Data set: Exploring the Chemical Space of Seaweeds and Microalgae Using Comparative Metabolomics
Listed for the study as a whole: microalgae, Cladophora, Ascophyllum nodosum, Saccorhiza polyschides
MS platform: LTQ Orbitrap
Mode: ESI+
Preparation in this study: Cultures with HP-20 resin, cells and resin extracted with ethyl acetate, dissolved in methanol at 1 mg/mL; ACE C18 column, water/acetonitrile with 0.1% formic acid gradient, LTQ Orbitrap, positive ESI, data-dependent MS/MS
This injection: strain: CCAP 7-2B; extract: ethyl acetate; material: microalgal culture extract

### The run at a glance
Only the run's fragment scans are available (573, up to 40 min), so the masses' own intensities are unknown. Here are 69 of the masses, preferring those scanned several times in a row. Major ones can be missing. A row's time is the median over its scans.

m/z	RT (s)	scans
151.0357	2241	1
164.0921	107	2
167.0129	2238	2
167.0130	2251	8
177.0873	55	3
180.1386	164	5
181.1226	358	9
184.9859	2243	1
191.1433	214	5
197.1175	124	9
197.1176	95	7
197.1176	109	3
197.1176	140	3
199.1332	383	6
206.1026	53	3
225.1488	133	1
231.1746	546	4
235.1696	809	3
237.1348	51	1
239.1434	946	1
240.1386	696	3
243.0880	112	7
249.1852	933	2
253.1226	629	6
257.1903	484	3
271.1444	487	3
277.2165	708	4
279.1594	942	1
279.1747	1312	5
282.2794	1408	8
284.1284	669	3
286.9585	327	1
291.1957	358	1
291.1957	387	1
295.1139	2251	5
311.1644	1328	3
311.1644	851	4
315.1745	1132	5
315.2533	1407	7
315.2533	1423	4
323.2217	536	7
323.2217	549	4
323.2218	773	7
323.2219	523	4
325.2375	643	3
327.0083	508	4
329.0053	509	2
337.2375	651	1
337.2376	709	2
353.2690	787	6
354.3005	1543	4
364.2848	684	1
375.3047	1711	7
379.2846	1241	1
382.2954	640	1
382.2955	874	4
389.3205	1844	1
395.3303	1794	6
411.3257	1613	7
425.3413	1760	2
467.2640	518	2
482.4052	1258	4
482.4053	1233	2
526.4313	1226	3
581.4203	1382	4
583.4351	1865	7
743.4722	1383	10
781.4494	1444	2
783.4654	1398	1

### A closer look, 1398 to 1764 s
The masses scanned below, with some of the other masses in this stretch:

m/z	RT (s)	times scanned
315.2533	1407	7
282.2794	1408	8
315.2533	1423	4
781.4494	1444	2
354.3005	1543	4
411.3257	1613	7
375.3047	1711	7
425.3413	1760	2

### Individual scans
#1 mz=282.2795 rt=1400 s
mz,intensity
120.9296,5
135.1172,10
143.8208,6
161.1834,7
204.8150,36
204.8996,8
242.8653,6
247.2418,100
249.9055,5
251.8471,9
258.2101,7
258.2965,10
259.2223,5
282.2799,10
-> Best ion formula, uncertain: C18H36NO+.
Peaks: 282.2799 = C18H36NO+ (precursor); 247.2418 = C18H31+; 135.1172 = C10H15+

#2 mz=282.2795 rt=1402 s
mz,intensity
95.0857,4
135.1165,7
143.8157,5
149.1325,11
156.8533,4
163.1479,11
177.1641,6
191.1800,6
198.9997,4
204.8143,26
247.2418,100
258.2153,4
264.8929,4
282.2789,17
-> Composition C18H36NO+; not identified further.
Peaks: 282.2789 = C18H36NO+ (precursor); 247.2418 = C18H31+; 149.1325 = C11H17+; 135.1165 = C10H15+; 95.0857 = C7H11+

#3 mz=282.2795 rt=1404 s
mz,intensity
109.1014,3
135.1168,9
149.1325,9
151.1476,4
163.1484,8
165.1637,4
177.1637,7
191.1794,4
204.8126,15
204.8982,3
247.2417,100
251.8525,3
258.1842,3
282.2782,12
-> Composition C18H36NO+; not identified further.
Peaks: 282.2782 = C18H36NO+ (precursor); 247.2417 = C18H31+; 149.1325 = C11H17+; 135.1168 = C10H15+

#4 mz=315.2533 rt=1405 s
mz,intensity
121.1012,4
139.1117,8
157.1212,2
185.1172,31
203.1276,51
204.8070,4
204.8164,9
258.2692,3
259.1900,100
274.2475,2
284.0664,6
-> Level 3: C18H34O4 | [M+H]+ | Dibutyl sebacate or isomer | CCCCOC(=O)CCCCCCCCC(=O)OCCCC. Compound class: Lipids and lipid-like molecules / Fatty Acyls.
Peaks: 259.1900 = C14H27O4+; 203.1276 = C10H19O4+; 185.1172 = C10H17O3+; 139.1117 = C9H15O+; 121.1012 = C9H13+

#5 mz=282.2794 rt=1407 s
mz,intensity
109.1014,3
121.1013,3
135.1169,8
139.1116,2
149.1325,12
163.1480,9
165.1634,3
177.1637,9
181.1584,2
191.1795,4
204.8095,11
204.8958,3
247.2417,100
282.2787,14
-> Composition C18H36NO+; not identified further. Likely class: Fatty Acyls.
Peaks: 282.2787 = C18H36NO+ (precursor); 247.2417 = C18H31+; 149.1325 = C11H17+; 135.1169 = C10H15+

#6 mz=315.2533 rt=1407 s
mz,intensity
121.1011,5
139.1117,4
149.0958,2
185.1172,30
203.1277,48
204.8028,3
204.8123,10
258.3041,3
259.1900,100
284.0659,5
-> C18H34O4, [M+H]+: Dibutyl sebacate or an isomer (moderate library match). CCCCOC(=O)CCCCCCCCC(=O)OCCCC.
Peaks: 259.1900 = C14H27O4+; 203.1277 = C10H19O4+; 185.1172 = C10H17O3+; 149.0958 = C10H13O+; 139.1117 = C9H15O+; 121.1011 = C9H13+

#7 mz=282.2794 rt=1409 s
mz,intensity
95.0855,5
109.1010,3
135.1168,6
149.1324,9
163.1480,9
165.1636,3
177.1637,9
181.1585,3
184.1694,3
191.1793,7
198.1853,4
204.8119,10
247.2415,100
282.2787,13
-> Composition C18H36NO+; not identified further. Likely class: Fatty Acyls.
Peaks: 282.2787 = C18H36NO+ (precursor); 247.2415 = C18H31+; 149.1324 = C11H17+; 135.1168 = C10H15+; 95.0855 = C7H11+

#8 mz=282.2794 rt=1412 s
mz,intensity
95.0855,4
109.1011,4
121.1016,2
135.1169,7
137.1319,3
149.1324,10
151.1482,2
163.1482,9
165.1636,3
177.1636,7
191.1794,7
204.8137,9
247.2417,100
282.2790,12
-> Composition C18H36NO+; not identified further. Likely class: Fatty Acyls.
Peaks: 282.2790 = C18H36NO+ (precursor); 247.2417 = C18H31+; 149.1324 = C11H17+; 135.1169 = C10H15+; 109.1011 = C8H13+

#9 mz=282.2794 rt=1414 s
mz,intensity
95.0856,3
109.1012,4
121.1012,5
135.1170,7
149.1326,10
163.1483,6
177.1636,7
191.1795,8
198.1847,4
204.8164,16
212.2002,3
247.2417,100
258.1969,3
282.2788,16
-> Composition C18H36NO+; not identified further.
Peaks: 282.2788 = C18H36NO+ (precursor); 247.2417 = C18H31+; 198.1847 = C12H24NO+; 149.1326 = C11H17+; 135.1170 = C10H15+; 121.1012 = C9H13+; 109.1012 = C8H13+

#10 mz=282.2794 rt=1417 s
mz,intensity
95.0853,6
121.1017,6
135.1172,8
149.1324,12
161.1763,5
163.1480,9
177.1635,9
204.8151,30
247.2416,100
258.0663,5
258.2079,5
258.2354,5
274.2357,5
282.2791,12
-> Composition C18H36NO+; not identified further.
Peaks: 282.2791 = C18H36NO+ (precursor); 247.2416 = C18H31+; 149.1324 = C11H17+; 135.1172 = C10H15+; 121.1017 = C9H13+; 95.0853 = C7H11+

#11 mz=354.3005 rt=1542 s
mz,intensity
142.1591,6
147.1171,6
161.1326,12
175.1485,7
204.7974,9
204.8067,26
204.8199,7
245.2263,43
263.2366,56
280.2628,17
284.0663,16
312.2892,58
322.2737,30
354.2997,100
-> C21H40NO3+; most likely C21H39NO3 as [M+H]+. No structure assigned. Likely class: Fatty Acyls.
Peaks: 354.2997 = C21H40NO3+ (precursor); 322.2737 = C20H36NO2+; 312.2892 = C19H38NO2+; 280.2628 = C18H34NO+; 263.2366 = C18H31O+; 245.2263 = C18H29+; 175.1485 = C13H19+; 161.1326 = C12H17+; 147.1171 = C11H15+; 142.1591 = C9H20N+

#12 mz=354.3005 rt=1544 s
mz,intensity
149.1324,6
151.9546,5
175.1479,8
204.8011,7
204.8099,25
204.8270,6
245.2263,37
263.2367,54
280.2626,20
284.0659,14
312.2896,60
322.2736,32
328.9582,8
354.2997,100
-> C21H40NO3+; most likely C21H39NO3 as [M+H]+. No structure assigned. Likely class: Fatty Acyls.
Peaks: 354.2997 = C21H40NO3+ (precursor); 322.2736 = C20H36NO2+; 312.2896 = C19H38NO2+; 280.2626 = C18H34NO+; 263.2367 = C18H31O+; 245.2263 = C18H29+; 175.1479 = C13H19+; 149.1324 = C11H17+

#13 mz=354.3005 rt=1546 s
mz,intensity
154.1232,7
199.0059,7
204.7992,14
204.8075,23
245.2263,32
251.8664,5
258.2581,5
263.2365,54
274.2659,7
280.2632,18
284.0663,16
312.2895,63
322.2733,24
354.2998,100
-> C21H40NO3+; most likely C21H39NO3 as [M+H]+. No structure assigned.
Peaks: 354.2998 = C21H40NO3+ (precursor); 322.2733 = C20H36NO2+; 312.2895 = C19H38NO2+; 280.2632 = C18H34NO+; 274.2659 = C20H34+•; 263.2365 = C18H31O+; 245.2263 = C18H29+; 154.1232 = C9H16NO+

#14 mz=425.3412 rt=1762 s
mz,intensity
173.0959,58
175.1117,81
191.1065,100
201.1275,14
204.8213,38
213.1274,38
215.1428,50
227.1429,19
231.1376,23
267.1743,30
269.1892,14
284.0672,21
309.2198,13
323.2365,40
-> C29H45O2+; most likely C29H44O2 as [M+H]+. No structure assigned. Likely class: Steroids and steroid derivatives.
Possible structures for C29H44O2 [M+H]+ (probability): CCC(C=CC(C)C1CCC2C3=C(CCC21C)C1(C)CCC(O)CC1=CC3=O)C(C)C: 0.34; CC(C)C(C)C1CC1C(C)C1CCC2C3=C(CCC21C)C1(C)CCC(O)CC1=CC3=O (in silico): 0.03; other: 0.63
Peaks: 323.2365 = C23H31O+; 269.1892 = C19H25O+; 267.1743 = C19H23O+; 231.1376 = C15H19O2+; 227.1429 = C16H19O+; 215.1428 = C15H19O+; 213.1274 = C15H17O+; 201.1275 = C14H17O+; 191.1065 = C12H15O2+; 175.1117 = C12H15O+; 173.0959 = C12H13O+

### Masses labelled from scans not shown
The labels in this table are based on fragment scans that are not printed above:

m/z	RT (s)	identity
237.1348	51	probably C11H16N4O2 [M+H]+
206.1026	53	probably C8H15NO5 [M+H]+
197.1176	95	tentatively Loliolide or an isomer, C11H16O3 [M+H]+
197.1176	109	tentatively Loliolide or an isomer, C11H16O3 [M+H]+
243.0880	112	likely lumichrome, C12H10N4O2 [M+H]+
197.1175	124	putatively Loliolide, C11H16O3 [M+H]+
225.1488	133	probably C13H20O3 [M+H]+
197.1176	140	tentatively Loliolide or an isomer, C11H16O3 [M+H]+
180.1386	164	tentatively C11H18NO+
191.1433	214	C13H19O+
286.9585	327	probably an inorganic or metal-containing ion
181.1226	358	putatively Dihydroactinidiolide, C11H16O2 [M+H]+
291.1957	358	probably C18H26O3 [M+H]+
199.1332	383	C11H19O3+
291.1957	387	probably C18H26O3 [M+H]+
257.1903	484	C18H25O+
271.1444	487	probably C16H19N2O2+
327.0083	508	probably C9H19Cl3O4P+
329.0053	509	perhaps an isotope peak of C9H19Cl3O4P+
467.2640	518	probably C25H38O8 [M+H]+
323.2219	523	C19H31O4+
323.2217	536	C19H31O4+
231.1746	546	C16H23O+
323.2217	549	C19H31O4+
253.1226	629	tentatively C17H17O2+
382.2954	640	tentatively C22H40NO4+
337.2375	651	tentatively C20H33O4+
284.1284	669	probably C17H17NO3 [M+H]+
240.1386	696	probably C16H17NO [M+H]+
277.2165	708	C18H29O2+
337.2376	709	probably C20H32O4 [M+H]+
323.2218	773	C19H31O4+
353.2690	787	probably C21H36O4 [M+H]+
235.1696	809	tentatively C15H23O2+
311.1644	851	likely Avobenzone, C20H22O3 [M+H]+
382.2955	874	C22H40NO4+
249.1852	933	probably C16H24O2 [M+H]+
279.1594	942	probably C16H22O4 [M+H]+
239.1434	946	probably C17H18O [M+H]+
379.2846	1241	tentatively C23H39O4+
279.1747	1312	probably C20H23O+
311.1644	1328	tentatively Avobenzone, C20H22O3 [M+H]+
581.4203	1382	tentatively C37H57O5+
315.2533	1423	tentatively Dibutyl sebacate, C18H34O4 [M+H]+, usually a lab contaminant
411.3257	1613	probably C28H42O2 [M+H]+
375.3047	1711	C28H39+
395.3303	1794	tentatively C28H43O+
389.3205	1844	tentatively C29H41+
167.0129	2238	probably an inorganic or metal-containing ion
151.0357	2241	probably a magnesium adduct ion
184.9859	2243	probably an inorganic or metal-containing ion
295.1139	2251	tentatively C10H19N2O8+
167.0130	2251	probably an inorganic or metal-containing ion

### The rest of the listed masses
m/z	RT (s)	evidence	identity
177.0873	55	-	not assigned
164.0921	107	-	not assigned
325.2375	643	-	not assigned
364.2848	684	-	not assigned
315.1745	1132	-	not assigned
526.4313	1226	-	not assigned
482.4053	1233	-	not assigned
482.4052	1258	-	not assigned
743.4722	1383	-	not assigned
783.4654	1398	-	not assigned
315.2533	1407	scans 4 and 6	tentatively Dibutyl sebacate or an isomer, C18H34O4 [M+H]+, usually a lab contaminant
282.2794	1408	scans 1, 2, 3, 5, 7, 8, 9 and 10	tentatively C18H36NO+
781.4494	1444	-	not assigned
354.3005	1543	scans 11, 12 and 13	probably C21H39NO3 [M+H]+
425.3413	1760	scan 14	probably C29H44O2 [M+H]+
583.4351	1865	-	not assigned